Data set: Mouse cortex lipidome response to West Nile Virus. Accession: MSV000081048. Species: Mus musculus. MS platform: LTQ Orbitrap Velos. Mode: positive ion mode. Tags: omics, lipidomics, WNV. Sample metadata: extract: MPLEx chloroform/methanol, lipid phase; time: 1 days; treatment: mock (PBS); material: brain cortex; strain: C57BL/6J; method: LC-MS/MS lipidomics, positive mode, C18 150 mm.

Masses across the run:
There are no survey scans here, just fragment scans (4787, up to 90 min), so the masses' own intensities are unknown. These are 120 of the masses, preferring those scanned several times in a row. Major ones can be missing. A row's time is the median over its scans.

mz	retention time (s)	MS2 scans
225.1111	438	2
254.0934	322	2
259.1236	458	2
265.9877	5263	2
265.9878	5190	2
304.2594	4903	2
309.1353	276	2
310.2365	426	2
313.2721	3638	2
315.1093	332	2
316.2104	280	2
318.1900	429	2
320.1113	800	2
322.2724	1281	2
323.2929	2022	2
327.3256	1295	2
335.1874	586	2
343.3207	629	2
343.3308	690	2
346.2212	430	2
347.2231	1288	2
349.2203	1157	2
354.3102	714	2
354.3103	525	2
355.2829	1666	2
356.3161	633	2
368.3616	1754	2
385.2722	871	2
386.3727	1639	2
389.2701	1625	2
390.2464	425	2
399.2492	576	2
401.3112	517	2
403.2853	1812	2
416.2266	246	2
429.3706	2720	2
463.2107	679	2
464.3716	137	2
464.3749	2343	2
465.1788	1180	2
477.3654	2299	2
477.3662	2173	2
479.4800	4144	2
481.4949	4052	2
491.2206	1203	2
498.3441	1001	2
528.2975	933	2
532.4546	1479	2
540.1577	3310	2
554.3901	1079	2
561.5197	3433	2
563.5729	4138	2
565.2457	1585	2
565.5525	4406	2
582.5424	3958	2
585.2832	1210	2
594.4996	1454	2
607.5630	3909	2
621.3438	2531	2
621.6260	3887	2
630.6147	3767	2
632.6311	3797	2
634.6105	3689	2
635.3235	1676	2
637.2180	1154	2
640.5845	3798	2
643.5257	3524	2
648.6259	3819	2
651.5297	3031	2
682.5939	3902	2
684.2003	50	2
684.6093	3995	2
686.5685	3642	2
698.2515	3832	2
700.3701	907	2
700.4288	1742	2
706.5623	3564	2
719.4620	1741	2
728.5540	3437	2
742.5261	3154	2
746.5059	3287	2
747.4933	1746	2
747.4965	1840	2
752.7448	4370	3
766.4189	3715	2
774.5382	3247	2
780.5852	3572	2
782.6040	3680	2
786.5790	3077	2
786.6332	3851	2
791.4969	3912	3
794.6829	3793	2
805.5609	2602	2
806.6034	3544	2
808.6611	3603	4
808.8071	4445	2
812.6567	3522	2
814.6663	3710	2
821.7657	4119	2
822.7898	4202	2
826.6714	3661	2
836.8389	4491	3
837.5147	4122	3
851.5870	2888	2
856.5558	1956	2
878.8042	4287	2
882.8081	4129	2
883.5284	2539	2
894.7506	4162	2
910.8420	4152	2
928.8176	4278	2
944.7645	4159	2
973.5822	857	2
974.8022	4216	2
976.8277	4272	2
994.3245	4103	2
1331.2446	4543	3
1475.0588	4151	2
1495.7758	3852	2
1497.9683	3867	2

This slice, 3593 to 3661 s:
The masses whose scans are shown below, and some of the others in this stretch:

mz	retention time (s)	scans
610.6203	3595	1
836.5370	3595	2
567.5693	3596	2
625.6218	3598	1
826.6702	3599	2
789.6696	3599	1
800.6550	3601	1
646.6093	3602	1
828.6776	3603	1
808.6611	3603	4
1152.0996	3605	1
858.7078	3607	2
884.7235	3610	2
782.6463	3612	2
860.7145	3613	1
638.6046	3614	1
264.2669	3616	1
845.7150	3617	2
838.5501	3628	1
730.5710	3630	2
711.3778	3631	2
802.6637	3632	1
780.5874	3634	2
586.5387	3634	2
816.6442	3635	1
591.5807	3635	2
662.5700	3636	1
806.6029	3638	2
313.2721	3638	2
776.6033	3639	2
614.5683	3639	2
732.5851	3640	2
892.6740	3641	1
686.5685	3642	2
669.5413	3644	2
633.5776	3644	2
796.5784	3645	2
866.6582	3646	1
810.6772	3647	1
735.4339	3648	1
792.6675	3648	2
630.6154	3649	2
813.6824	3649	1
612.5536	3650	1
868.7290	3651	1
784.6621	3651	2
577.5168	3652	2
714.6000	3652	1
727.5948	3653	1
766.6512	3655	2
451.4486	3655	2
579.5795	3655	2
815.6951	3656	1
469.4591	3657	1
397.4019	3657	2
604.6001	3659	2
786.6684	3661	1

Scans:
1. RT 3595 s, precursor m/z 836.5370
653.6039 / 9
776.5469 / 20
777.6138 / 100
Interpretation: The ion is C46H79NO10P+. A better scan would help confirm this. Some main peaks are unassigned, so the spectrum may be mixed.

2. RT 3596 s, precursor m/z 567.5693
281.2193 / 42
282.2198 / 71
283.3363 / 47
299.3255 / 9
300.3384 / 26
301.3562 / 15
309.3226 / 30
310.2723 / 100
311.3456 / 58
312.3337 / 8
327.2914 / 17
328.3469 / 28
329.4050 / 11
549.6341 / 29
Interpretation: Tentative composition C36H73N2O2+. What was isolated is the M+2 isotope of that ion.

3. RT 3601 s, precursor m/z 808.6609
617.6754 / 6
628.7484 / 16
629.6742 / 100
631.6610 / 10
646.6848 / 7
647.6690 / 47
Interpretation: The ion is C48H90NO8+. A better scan would help confirm this.

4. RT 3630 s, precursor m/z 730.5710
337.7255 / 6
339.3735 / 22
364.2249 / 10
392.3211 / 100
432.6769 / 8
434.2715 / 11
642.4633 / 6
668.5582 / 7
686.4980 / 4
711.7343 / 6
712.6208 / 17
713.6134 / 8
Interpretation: Tentative composition C41H81NO7P+.

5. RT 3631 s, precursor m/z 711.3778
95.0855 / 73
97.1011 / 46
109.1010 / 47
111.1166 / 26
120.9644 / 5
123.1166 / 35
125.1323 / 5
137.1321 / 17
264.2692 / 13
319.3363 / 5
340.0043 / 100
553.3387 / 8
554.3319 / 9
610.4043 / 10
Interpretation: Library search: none. Formula: undetermined. Fragments with one fitting formula: 137.1321 C10H17+, 125.1323 C9H17+, 123.1166 C9H15+, 111.1166 C8H15+, 109.1010 C8H13+, 97.1011 C7H13+, 95.0855 C7H11+.

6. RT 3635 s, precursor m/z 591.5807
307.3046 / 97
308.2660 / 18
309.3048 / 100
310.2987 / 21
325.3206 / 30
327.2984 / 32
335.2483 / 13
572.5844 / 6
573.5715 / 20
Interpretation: Tentative composition C38H75N2O2+. A better scan would help confirm this.

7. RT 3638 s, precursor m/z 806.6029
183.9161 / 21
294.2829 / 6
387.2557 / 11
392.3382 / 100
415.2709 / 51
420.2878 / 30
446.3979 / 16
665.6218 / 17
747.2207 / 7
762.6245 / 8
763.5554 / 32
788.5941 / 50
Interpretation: Tentative composition C47H85NO7P+. Likely class: Glycerophospholipids. A better scan would help confirm this.
Peak formulas, by exact mass:
788.5941 C47H83NO6P+ (H2O lost)
665.6218 C46H81O2+ (CH4NO5P lost)
446.3979 C29H52NO2+
387.2557 C27H33NO+•

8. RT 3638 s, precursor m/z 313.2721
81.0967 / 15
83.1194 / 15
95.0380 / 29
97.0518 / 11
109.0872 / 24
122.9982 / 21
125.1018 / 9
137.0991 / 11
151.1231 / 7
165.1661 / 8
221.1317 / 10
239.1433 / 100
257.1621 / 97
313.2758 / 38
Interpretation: Tentative composition C19H37O3+. A better scan would help confirm this. Some main peaks are unassigned, so the spectrum may be mixed.

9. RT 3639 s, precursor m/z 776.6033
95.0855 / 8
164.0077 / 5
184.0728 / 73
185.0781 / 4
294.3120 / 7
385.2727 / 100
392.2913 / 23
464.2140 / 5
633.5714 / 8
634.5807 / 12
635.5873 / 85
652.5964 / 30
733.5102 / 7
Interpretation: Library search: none. Formula: undetermined. Neutral losses: C2H8NO4P to 635.5873. Fragments with one fitting formula: 95.0855 C7H11+.

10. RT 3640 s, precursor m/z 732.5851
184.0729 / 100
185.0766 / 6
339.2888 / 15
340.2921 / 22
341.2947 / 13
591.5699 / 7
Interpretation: Tentative composition C41H83NO7P+. Likely class: Glycerophospholipids.
Peak formulas, by exact mass:
591.5699 C39H75O3+ (C2H8NO4P lost)
339.2888 C21H39O3+
184.0729 C5H15NO4P+

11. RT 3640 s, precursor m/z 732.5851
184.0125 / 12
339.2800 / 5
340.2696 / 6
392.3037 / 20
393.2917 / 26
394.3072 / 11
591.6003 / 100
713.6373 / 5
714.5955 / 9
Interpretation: Likely formula C41H82NO7P ([M+H]+, ion C41H83NO7P+). Likely class: Glycerophospholipids. A better scan would help confirm this.
Peak formulas, by exact mass:
394.3072 C20H45NO4P+

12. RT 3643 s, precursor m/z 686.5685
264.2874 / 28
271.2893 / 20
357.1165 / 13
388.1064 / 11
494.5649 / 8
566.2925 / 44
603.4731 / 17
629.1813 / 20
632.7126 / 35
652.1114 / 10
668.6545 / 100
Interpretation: The ion is C43H76NO5+. A better scan would help confirm this.

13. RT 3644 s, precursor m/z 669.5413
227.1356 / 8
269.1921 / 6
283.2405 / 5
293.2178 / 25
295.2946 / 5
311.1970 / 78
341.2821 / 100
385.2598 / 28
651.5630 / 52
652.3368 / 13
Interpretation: The ion is C43H73O5+. A better scan would help confirm this. Some main peaks are unassigned, so the spectrum may be mixed.

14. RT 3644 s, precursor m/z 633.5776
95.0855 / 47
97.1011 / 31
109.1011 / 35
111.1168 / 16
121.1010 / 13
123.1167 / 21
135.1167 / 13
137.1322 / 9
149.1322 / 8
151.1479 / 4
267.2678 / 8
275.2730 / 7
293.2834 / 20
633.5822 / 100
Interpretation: Tentative composition C41H77O4+.
Peak formulas, by exact mass:
633.5822 C41H77O4+ precursor
293.2834 C20H37O+
275.2730 C20H35+
267.2678 C18H35O+
151.1479 C11H19+
149.1322 C11H17+
137.1322 C10H17+
135.1167 C10H15+
123.1167 C9H15+
121.1010 C9H13+
111.1168 C8H15+
109.1011 C8H13+
97.1011 C7H13+
95.0855 C7H11+

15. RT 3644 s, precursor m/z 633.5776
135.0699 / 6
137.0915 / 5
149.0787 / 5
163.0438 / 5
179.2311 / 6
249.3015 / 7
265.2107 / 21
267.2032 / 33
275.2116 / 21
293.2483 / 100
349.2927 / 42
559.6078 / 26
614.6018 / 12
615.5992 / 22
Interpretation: Tentative composition C41H77O4+. A better scan would help confirm this.

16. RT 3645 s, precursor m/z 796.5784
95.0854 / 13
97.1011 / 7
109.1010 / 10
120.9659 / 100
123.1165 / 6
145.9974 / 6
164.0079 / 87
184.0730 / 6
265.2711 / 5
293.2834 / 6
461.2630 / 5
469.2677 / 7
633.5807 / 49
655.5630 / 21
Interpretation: Tentative composition C43H84NNaO8P+. Likely class: Glycerophospholipids.
Peak formulas, by exact mass:
655.5630 C41H76NaO4+ (C2H8NO4P lost)
469.2677 C23H43NaO6P+
293.2834 C20H37O+
164.0079 C2H8NNaO4P+
145.9974 C2H6NNaO3P+
123.1165 C9H15+
109.1010 C8H13+
97.1011 C7H13+
95.0854 C7H11+

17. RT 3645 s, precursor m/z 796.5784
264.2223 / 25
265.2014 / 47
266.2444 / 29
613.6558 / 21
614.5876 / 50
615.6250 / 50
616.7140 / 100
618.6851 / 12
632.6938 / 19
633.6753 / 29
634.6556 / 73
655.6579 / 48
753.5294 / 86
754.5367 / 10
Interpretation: Tentative composition C43H84NNaO8P+.

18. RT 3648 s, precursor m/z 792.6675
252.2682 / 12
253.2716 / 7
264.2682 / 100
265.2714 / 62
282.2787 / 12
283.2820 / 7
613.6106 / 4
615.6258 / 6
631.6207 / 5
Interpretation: Tentatively the lipid HexCer 42:2;O2 (C48H91NO8, [M+H-H2O]+).
Peak formulas, by exact mass:
613.6106 C39H81O4+ (C9H9NO3 lost)
282.2787 C18H36NO+
264.2682 C18H34N+
252.2682 C17H34N+

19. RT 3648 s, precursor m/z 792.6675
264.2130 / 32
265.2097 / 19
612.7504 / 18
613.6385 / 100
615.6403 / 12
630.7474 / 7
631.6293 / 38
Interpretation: The ion is C48H90NO7+. A better scan would help confirm this.

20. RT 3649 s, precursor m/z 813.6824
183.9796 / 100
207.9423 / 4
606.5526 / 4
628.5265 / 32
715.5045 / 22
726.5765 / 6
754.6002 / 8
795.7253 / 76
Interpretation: Likely formula C47H93N2O6P ([M+H]+, ion C47H94N2O6P+). Likely class: Sphingolipids. A better scan would help confirm this.
Peak formulas, by exact mass:
726.5765 C42H81NO6P+ (C5H13N lost)

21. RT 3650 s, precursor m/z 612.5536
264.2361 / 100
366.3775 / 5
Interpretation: Tentative composition C37H74NO5+. Some main peaks are unassigned, so the spectrum may be mixed.

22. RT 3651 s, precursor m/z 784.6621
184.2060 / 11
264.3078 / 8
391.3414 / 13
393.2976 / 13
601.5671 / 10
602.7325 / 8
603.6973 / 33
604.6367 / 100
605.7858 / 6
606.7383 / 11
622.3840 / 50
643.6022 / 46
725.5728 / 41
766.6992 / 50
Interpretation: Tentatively the lipid HexCer 40:0;O3 (C46H91NO9, [M+H-H2O]+).

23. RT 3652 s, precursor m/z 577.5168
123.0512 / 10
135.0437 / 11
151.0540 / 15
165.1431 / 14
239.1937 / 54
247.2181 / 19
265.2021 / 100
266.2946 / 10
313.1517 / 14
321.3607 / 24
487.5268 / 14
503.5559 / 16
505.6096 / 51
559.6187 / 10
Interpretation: The ion is C37H69O4+. A better scan would help confirm this.

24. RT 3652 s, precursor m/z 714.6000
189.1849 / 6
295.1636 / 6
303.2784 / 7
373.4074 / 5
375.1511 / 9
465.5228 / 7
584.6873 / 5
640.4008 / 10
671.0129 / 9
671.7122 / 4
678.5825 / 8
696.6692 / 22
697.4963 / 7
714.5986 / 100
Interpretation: Tentative composition C45H80NO5+. A better scan would help confirm this.

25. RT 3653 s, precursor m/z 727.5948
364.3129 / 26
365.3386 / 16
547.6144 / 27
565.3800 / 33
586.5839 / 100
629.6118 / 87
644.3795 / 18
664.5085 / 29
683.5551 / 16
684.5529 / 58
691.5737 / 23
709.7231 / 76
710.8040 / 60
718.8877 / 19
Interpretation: Tentative composition C45H79N2O5+. Another ion of the same compound would help confirm this.

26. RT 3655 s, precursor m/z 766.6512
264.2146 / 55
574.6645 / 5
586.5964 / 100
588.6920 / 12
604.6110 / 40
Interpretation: The ion is C46H88NO7+. A better scan would help confirm this.

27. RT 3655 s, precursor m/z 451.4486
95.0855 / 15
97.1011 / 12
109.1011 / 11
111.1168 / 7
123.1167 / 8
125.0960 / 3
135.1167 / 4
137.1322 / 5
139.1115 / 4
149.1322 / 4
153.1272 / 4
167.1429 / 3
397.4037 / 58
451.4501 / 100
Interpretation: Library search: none. Candidate ion formulas, none certain: C30H59O2+ 0.88. Assuming C30H59O2+: assigned product ions: 397.4037 C26H53O2+, 167.1429 C11H19O+, 153.1272 C10H17O+, 149.1322 C11H17+, 139.1115 C9H15O+, 137.1322 C10H17+, 135.1167 C10H15+, 125.0960 C8H13O+, 123.1167 C9H15+, 111.1168 C8H15+, 109.1011 C8H13+, 97.1011 C7H13+, 95.0855 C7H11+.

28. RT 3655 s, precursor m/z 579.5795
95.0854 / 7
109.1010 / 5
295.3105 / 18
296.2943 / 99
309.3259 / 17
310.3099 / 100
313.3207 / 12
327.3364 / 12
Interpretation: Likely N-[2-(heptadecanoylamino)ethyl]octadecanamide, CCCCCCCCCCCCCCCCCC(=O)NCCNC(=O)CCCCCCCCCCCCCCCC or a close isomer (C37H74N2O2, [M+H]+). Likely class: Fatty Acyls.
Peak formulas, by exact mass:
327.3364 C20H43N2O+
313.3207 C19H41N2O+
310.3099 C20H40NO+
309.3259 C20H41N2+
296.2943 C19H38NO+
295.3105 C19H39N2+
109.1010 C8H13+
95.0854 C7H11+

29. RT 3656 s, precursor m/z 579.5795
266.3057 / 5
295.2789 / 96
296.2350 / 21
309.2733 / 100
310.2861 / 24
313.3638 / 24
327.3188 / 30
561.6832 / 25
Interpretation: The ion is C37H75N2O2+. A better scan would help confirm this. Some main peaks are unassigned, so the spectrum may be mixed.

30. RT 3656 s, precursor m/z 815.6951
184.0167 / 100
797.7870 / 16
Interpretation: Tentative composition C47H96N2O6P+. A better scan would help confirm this.

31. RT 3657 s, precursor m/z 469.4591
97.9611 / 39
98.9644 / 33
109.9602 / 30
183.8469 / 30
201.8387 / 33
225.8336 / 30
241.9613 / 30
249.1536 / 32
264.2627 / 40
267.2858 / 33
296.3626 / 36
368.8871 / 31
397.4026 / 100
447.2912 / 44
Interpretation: Tentative composition C30H61O3+.

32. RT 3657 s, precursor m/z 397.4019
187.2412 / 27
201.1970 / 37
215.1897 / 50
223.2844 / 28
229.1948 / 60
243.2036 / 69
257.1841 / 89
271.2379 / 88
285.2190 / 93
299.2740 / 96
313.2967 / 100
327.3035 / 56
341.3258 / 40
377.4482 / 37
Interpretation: Tentative composition C26H53O2+. Some main peaks are unassigned, so the spectrum may be mixed.

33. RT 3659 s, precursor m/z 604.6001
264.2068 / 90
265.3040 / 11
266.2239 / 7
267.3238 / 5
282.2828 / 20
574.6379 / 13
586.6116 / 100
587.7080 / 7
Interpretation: The ion is C40H78NO2+. A better scan would help confirm this. Some main peaks are unassigned, so the spectrum may be mixed.

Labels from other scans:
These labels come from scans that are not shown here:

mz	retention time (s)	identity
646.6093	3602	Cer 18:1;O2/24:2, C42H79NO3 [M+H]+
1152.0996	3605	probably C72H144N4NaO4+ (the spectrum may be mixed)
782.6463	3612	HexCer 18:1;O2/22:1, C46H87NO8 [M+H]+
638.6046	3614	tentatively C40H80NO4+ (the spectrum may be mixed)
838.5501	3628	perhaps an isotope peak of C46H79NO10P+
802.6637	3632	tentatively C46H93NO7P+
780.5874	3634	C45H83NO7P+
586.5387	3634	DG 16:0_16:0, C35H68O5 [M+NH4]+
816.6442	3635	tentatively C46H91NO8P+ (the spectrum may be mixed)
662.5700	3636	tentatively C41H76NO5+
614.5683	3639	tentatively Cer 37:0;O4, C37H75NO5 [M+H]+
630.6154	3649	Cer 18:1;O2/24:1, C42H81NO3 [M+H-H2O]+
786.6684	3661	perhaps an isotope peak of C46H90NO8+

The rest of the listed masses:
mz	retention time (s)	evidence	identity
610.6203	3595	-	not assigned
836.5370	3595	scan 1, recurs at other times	probably C46H79NO10P+ (the spectrum may be mixed) (perhaps background, or a peak's tail)
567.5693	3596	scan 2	perhaps an isotope peak of C36H73N2O2+
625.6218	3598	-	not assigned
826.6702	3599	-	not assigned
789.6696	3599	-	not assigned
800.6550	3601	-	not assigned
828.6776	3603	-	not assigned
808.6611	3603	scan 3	probably C48H90NO8+
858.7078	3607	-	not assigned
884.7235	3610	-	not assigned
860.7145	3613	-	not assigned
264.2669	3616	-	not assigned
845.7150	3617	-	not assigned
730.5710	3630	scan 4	tentatively C41H81NO7P+
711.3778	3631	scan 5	not assigned
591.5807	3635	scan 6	tentatively C38H75N2O2+
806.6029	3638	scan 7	tentatively C47H85NO7P+
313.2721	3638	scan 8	tentatively C19H37O3+ (the spectrum may be mixed)
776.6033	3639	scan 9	not assigned
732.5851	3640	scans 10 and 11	probably C41H82NO7P [M+H]+
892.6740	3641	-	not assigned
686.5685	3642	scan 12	probably C43H76NO5+
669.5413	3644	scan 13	probably C43H73O5+ (the spectrum may be mixed)
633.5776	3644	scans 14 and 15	tentatively C41H77O4+
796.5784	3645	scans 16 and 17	tentatively C43H84NNaO8P+
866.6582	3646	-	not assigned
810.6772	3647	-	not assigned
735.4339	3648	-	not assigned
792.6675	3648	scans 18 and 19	tentatively HexCer 42:2;O2, C48H91NO8 [M+H-H2O]+
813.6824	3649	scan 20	probably C47H93N2O6P [M+H]+
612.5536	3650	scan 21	tentatively C37H74NO5+ (the spectrum may be mixed)
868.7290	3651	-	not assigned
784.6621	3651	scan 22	tentatively HexCer 40:0;O3, C46H91NO9 [M+H-H2O]+
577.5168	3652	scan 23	probably C37H69O4+
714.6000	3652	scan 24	tentatively C45H80NO5+
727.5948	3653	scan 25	tentatively C45H79N2O5+
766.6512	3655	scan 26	probably C46H88NO7+
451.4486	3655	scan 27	not assigned
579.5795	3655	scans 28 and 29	likely N-[2-(heptadecanoylamino)ethyl]octadecanamide or an isomer, C37H74N2O2 [M+H]+, usually a lab contaminant
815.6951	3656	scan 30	tentatively C47H96N2O6P+
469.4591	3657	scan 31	tentatively C30H61O3+
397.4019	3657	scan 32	tentatively C26H53O2+ (the spectrum may be mixed)
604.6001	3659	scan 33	probably C40H78NO2+ (the spectrum may be mixed)